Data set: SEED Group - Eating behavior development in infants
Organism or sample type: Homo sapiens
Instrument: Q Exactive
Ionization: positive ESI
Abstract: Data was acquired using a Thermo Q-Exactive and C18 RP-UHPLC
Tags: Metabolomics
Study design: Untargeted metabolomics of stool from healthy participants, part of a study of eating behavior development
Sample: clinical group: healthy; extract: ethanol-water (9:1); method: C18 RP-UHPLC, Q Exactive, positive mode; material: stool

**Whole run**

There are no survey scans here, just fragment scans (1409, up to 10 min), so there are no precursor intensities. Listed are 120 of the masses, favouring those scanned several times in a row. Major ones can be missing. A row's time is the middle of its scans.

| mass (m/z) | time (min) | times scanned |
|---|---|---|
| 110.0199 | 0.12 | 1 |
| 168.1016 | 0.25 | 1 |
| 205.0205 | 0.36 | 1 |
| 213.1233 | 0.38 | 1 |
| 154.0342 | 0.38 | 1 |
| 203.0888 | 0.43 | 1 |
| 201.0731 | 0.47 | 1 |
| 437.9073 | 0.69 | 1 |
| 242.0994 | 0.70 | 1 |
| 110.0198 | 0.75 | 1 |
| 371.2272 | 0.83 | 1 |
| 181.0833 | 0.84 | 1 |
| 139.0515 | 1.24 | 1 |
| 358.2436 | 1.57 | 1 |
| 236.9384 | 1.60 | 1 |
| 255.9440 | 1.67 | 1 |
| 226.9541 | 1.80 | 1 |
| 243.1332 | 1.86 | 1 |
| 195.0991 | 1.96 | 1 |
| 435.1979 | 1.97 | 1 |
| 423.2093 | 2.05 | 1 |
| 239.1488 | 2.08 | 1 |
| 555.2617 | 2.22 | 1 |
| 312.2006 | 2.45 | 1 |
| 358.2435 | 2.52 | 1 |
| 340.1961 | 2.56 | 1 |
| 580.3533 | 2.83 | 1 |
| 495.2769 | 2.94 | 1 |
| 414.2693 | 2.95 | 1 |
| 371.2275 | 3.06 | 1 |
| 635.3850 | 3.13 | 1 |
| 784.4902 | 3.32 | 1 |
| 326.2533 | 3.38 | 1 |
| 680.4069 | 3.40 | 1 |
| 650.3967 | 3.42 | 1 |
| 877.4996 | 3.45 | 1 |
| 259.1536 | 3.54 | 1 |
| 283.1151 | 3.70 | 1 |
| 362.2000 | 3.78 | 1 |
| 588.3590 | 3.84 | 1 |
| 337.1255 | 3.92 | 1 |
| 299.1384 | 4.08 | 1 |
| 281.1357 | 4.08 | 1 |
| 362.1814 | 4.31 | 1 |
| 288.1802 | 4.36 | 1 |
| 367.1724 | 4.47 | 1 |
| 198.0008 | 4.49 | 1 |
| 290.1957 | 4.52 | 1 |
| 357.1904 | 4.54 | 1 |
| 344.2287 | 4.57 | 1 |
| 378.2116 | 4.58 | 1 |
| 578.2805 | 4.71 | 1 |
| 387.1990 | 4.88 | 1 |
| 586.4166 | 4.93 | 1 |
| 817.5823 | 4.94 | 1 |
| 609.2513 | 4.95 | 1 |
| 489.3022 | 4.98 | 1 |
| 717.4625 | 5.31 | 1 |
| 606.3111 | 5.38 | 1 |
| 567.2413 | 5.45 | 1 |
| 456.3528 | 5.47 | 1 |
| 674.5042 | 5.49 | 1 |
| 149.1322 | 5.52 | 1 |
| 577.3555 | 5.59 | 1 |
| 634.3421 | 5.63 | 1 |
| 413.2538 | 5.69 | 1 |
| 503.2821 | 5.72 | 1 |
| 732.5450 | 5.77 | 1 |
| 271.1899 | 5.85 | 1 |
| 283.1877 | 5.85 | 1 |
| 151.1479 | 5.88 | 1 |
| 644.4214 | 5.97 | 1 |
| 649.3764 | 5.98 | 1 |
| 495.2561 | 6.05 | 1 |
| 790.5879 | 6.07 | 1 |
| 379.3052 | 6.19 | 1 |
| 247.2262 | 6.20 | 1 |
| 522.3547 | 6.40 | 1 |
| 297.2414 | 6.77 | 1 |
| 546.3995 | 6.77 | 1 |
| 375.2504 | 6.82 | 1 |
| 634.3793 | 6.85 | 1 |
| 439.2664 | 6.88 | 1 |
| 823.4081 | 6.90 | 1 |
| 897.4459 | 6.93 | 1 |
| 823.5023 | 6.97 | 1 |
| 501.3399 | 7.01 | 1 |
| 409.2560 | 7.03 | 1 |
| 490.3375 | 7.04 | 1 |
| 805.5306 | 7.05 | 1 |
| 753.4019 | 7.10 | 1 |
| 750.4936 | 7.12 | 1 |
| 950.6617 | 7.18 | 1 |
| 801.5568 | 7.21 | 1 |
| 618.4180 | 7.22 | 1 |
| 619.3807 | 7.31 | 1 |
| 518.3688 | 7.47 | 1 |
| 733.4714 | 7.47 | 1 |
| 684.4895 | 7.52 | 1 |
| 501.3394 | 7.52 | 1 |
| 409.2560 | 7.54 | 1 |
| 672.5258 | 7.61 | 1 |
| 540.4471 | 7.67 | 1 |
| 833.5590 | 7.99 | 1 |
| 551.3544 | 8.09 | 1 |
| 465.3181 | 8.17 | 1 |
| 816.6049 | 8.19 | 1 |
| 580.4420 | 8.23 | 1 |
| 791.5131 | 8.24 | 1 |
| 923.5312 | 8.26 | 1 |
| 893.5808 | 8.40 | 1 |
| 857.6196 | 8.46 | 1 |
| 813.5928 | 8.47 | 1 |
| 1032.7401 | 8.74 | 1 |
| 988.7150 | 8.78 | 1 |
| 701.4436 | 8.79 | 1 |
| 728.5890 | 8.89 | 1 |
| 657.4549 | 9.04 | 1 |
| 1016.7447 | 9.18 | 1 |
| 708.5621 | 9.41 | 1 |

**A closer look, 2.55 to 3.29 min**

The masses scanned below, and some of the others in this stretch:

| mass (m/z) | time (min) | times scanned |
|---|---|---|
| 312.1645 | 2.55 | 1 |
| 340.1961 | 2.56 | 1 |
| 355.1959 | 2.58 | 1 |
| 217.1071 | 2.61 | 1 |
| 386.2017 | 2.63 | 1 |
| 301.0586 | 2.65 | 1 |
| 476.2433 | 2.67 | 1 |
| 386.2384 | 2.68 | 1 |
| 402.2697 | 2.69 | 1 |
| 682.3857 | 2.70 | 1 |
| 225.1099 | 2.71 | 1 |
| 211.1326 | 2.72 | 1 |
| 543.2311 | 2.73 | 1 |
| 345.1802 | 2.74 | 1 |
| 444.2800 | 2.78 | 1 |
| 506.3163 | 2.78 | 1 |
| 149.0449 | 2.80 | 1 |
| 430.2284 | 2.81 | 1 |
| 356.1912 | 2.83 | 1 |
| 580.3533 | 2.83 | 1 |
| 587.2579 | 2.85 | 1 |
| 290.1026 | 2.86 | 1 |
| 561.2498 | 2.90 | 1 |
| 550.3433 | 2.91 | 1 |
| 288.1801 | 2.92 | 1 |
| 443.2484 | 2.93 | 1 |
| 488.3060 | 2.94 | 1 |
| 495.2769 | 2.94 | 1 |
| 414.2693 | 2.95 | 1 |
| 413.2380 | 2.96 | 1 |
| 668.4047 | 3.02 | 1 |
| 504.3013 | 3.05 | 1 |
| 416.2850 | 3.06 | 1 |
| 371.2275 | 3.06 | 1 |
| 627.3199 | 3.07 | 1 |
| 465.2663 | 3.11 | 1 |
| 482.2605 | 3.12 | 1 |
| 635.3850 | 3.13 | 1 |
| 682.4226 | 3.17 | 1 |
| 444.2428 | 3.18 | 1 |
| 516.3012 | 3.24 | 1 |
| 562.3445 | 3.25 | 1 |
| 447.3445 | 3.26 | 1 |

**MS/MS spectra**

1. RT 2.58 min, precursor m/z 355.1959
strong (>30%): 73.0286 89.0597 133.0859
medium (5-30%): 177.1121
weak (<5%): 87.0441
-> C15H31O9+; most likely C15H30O9 as [M+H]+. No structure assigned. (p = 0.98).
Fragment ions: 89.0597 C4H9O2+; 73.0286 C3H5O2+
Chance of each structure for C15H30O9 [M+H]+: O=COCCOCCOCCOCCOCCOCCOCCO (in silico), p=0.22; not listed, p=0.78

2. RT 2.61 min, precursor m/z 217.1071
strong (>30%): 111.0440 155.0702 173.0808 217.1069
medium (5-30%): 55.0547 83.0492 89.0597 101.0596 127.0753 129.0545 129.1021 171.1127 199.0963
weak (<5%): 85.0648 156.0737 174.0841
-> The ion is best explained as C10H17O5+.
Fragment ions: 217.1069 C10H17O5+ precursor; 199.0963 C10H15O4+ loss of H2O; 173.0808 C8H13O4+ loss of C2H4O; 155.0702 C8H11O3+ loss of C2H6O2; 129.0545 C6H9O3+ loss of C4H8O2; 127.0753 C7H11O2+ loss of C3H6O3; 111.0440 C6H7O2+; 101.0596 C5H9O2+; 89.0597 C4H9O2+; 83.0492 C5H7O+; 55.0547 C4H7+

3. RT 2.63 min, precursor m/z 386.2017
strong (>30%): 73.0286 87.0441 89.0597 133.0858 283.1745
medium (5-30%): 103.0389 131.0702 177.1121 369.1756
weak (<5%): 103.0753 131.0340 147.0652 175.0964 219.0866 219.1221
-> C15H32NO10+; most likely C15H28O10 as [M+NH4]+. No structure assigned. (p = 0.94).
Fragment ions: 369.1756 C15H29O10+ loss of NH3; 283.1745 C12H27O7+; 131.0702 C6H11O3+; 131.0340 C5H7O4+; 103.0389 C4H7O3+; 89.0597 C4H9O2+; 87.0441 C4H7O2+; 73.0286 C3H5O2+

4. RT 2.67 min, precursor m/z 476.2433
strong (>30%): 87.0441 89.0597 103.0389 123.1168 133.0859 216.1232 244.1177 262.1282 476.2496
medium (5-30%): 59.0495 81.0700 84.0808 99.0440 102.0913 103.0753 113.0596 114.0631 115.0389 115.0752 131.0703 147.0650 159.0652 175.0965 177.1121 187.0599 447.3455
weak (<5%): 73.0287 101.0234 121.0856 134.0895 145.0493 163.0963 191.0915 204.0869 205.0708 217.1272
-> Fragments with one fitting formula: 159.0652 C7H11O4+, 131.0703 C6H11O3+, 123.1168 C9H15+, 115.0752 C6H11O2+, 115.0389 C5H7O3+, 113.0596 C6H9O2+, 103.0753 C5H11O2+, 103.0389 C4H7O3+, 102.0913 C5H12NO+, 99.0440 C5H7O2+, 89.0597 C4H9O2+, 87.0441 C4H7O2+, 84.0808 C5H10N+, 81.0700 C6H9+, 59.0495 C3H7O+. No confident formula. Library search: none.

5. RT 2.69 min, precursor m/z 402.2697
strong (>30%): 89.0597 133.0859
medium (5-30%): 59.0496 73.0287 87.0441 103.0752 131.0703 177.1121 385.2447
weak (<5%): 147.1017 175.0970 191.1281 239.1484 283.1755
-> C17H40NO9+; most likely C17H36O9 as [M+NH4]+. No structure assigned. (p = 0.96).
Fragment ions: 385.2447 C17H37O9+ loss of NH3; 283.1755 C12H27O7+; 175.0970 C8H15O4+; 147.1017 C7H15O3+; 131.0703 C6H11O3+; 103.0752 C5H11O2+; 89.0597 C4H9O2+; 87.0441 C4H7O2+; 73.0287 C3H5O2+; 59.0496 C3H7O+
Chance of each structure for C17H36O9 [M+NH4]+: COCCOCCOCCOCCOCCOCCOCCOCCO, p=0.23; OCCOCCOCCOCCCOCCOCCOCCOCCO (in silico), p=0.06; OCCOCCOCCCOCCOCCOCCOCCOCCO (in silico), p=0.03; not listed, p=0.68

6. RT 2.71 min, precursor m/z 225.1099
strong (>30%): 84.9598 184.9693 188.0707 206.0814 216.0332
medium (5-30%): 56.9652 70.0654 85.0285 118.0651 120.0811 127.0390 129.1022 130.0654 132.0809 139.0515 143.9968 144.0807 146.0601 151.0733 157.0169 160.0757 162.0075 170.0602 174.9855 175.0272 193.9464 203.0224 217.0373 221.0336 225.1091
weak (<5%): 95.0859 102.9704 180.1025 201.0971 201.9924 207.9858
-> Fragments with one fitting formula: 144.0807 C10H10N+, 132.0809 C9H10N+, 130.0654 C9H8N+, 129.1022 C6H13N2O+, 120.0811 C8H10N+, 118.0651 C8H8N+, 85.0285 C4H5O2+, 70.0654 C4H8N+. No confident formula. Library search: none.

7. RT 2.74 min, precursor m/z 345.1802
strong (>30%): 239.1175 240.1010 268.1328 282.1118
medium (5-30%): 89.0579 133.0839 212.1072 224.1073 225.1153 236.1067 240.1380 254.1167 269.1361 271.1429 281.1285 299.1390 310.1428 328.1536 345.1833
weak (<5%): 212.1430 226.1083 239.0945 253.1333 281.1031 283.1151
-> Composition C19H25N2O4+; not identified further. (p = 0.98).
Fragment ions: 345.1833 C19H25N2O4+ precursor; 328.1536 C19H22NO4+ loss of NH3; 310.1428 C19H20NO3+ loss of H2O + NH3; 299.1390 C17H19N2O3+ loss of C2H6O; 282.1118 C17H16NO3+; 281.1285 C17H17N2O2+; 268.1328 C17H18NO2+ loss of C2H7NO2; 254.1167 C16H16NO2+ loss of C3H9NO2; 253.1333 C16H17N2O+ loss of C3H8O3; 240.1380 C16H18NO+; 240.1010 C15H14NO2+; 239.1175 C15H15N2O+; 236.1067 C16H14NO+; 224.1073 C15H14NO+; 212.1072 C14H14NO+

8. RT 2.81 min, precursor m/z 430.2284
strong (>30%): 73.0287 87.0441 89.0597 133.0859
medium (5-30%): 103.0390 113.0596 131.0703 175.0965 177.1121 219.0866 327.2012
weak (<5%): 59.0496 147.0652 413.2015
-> C17H36NO11+; most likely C17H32O11 as [M+NH4]+. No structure assigned. (p = 0.72). Likely class: Carboxylic acids and derivatives.
Fragment ions: 413.2015 C17H33O11+ loss of NH3; 327.2012 C14H31O8+; 219.0866 C9H15O6+; 175.0965 C8H15O4+; 131.0703 C6H11O3+; 113.0596 C6H9O2+; 103.0390 C4H7O3+; 89.0597 C4H9O2+; 87.0441 C4H7O2+; 73.0287 C3H5O2+
Chance of each structure for C17H32O11 [M+NH4]+: O=COCCOCCOCCOCCOCCOCCOCCOCC(=O)O (in silico), p=0.09; COC(=O)COCCOCCOCCOCCOCCOCCOCC(=O)O, p=0.04; not listed, p=0.87

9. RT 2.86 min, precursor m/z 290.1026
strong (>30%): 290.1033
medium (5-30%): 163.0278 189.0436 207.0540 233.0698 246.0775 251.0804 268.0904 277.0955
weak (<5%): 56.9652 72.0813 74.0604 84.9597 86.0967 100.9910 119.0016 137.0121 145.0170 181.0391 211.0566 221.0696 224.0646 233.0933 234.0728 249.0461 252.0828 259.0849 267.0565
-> Fragments with one fitting formula: 74.0604 C3H8NO+, 72.0813 C4H10N+. No confident formula. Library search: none.

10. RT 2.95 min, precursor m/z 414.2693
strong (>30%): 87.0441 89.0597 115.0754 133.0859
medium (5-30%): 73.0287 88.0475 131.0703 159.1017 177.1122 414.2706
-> C18H40NO9+; most likely C18H36O9 as [M+NH4]+. No structure assigned. (p = 0.96). Likely class: Organooxygen compounds.
Fragment ions: 414.2706 C18H40NO9+ precursor; 159.1017 C8H15O3+; 131.0703 C6H11O3+; 115.0754 C6H11O2+; 89.0597 C4H9O2+; 87.0441 C4H7O2+; 73.0287 C3H5O2+
Chance of each structure for C18H36O9 [M+NH4]+: C=COCCOCCOCCOCCOCCOCCOCCOCCO, p=0.46; CCCC(=O)OCCOCCOCCOCCOCCOCCOCCO, p=0.05; 1,4,7,10,13,16,19,22,25-nonaoxacycloheptacosane, C1COCCOCCOCCOCCOCCOCCOCCOCCO1, p=0.03; not listed, p=0.46

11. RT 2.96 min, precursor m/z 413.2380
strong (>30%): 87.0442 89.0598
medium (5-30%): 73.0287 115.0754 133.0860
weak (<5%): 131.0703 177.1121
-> C18H37O10+; most likely C18H36O10 as [M+H]+. No structure assigned. (p = 0.97).
Fragment ions: 115.0754 C6H11O2+; 89.0598 C4H9O2+; 87.0442 C4H7O2+; 73.0287 C3H5O2+
Chance of each structure for C18H36O10 [M+H]+: CC(=O)OCCOCCOCCOCCOCCOCCOCCOCCO (in silico), p=0.15; OCCOCCOCCOC=COCCOCCOCCOCCOCCO, p=0.08; COC(=O)CCOCCOCCOCCOCCOCCOCCOCCO, p=0.07; not listed, p=0.70

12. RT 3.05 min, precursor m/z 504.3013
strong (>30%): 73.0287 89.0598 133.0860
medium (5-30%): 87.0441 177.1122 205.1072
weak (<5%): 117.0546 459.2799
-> Level 3: related to the [M+NH4]+ ion of undecaethylene glycol, OCCOCCOCCOCCOCCOCCOCCOCCOCCOCCOCCO, with -CH4 (-16.0313 Da). Ion C21H46NO12+, neutral C21H42O12. The scaffold is a hypothesis.
Fragment ions: 205.1072 C9H17O5+; 117.0546 C5H9O3+; 89.0598 C4H9O2+; 87.0441 C4H7O2+; 73.0287 C3H5O2+

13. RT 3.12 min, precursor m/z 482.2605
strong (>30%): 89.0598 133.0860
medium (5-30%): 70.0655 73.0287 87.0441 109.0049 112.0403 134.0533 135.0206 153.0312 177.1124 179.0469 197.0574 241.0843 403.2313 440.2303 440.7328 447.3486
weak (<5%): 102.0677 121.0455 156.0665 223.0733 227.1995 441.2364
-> Fragments with one fitting formula: 89.0598 C4H9O2+, 87.0441 C4H7O2+, 73.0287 C3H5O2+, 70.0655 C4H8N+. No confident formula. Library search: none.

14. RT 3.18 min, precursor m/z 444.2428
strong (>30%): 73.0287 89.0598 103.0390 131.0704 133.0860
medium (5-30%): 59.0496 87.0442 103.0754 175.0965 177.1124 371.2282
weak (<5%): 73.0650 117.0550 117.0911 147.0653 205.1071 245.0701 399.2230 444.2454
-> Tentative composition C18H38NO11+. (p = 0.54).
Fragment ions: 444.2454 C18H38NO11+ precursor; 371.2282 C16H35O9+ loss of C2H3NO2; 205.1071 C9H17O5+; 175.0965 C8H15O4+; 147.0653 C6H11O4+; 131.0704 C6H11O3+; 103.0754 C5H11O2+; 103.0390 C4H7O3+; 89.0598 C4H9O2+; 87.0442 C4H7O2+; 73.0650 C4H9O+; 73.0287 C3H5O2+; 59.0496 C3H7O+

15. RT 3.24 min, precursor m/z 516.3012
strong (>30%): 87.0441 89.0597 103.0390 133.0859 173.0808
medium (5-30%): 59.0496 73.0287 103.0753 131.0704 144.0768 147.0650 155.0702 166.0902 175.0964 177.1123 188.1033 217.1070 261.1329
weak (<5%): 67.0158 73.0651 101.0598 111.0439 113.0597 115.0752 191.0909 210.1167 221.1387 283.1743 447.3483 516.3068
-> C22H46NO12+; most likely C22H42O12 as [M+NH4]+. No structure assigned. (p = 0.93).
Fragment ions: 516.3068 C22H46NO12+ precursor; 283.1743 C12H27O7+; 261.1329 C12H21O6+; 221.1387 C10H21O5+; 217.1070 C10H17O5+; 175.0964 C8H15O4+; 173.0808 C8H13O4+; 155.0702 C8H11O3+; 147.0650 C6H11O4+; 131.0704 C6H11O3+; 115.0752 C6H11O2+; 111.0439 C6H7O2+; 103.0753 C5H11O2+; 103.0390 C4H7O3+; 89.0597 C4H9O2+; 87.0441 C4H7O2+; 73.0651 C4H9O+; 73.0287 C3H5O2+; 59.0496 C3H7O+
Chance of each structure for C22H42O12 [M+NH4]+: O=C(O)CCCCC(=O)OCCOCCOCCOCCOCCOCCOCCOCCO, p=0.49; not listed, p=0.51

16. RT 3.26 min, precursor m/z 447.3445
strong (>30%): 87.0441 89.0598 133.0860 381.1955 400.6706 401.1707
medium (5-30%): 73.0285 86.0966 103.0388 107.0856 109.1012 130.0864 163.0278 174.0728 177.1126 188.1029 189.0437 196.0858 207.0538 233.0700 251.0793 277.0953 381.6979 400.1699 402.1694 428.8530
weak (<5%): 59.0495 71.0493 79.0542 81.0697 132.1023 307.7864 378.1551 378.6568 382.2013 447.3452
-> Fragments with one fitting formula: 130.0864 C6H12NO2+, 109.1012 C8H13+, 107.0856 C8H11+, 103.0388 C4H7O3+, 89.0598 C4H9O2+, 87.0441 C4H7O2+, 86.0966 C5H12N+, 73.0285 C3H5O2+. No confident formula. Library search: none.

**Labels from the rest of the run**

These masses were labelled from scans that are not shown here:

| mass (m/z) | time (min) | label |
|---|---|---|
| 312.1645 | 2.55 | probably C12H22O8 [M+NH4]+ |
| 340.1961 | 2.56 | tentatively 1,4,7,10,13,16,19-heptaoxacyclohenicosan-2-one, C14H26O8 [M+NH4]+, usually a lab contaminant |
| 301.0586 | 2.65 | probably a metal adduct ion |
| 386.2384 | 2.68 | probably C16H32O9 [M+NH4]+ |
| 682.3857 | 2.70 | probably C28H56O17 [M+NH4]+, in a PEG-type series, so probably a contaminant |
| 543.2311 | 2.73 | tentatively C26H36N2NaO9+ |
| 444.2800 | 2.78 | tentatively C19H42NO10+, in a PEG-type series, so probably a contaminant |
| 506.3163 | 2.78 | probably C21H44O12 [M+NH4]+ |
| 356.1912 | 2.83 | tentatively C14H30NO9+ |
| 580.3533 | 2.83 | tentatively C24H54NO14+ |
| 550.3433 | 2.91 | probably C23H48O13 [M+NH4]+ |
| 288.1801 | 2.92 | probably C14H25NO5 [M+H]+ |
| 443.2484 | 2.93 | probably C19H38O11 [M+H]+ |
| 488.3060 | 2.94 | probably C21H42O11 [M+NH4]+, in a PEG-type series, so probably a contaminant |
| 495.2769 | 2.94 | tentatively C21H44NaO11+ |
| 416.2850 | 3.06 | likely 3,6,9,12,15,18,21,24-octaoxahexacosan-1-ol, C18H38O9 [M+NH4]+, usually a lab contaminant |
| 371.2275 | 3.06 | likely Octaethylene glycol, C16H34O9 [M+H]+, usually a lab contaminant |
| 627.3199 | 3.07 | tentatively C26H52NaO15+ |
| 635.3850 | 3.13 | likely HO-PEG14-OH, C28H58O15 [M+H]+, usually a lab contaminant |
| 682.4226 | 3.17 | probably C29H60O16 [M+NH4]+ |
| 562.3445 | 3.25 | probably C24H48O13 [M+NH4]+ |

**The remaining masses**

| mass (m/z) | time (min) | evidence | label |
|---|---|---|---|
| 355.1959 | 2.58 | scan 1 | probably C15H30O9 [M+H]+ |
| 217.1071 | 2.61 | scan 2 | C10H17O5+ |
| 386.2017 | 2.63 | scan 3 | probably C15H28O10 [M+NH4]+ |
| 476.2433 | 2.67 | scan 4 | unknown |
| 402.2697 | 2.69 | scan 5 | probably C17H36O9 [M+NH4]+ |
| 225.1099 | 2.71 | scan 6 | unknown |
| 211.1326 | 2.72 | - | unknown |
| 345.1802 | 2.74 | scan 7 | C19H25N2O4+ |
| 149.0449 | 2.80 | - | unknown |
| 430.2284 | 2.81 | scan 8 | probably C17H32O11 [M+NH4]+ |
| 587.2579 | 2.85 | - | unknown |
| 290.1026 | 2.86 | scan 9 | unknown |
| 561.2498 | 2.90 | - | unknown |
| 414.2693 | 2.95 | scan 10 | probably C18H36O9 [M+NH4]+ |
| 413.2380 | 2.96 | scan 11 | probably C18H36O10 [M+H]+ |
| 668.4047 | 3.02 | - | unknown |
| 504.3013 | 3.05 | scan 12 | probably C21H42O12 [M+NH4]+ |
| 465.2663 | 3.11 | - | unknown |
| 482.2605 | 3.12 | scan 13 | unknown |
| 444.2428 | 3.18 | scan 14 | tentatively C18H38NO11+ |
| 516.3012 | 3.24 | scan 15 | probably C22H42O12 [M+NH4]+ |
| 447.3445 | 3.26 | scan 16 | unknown |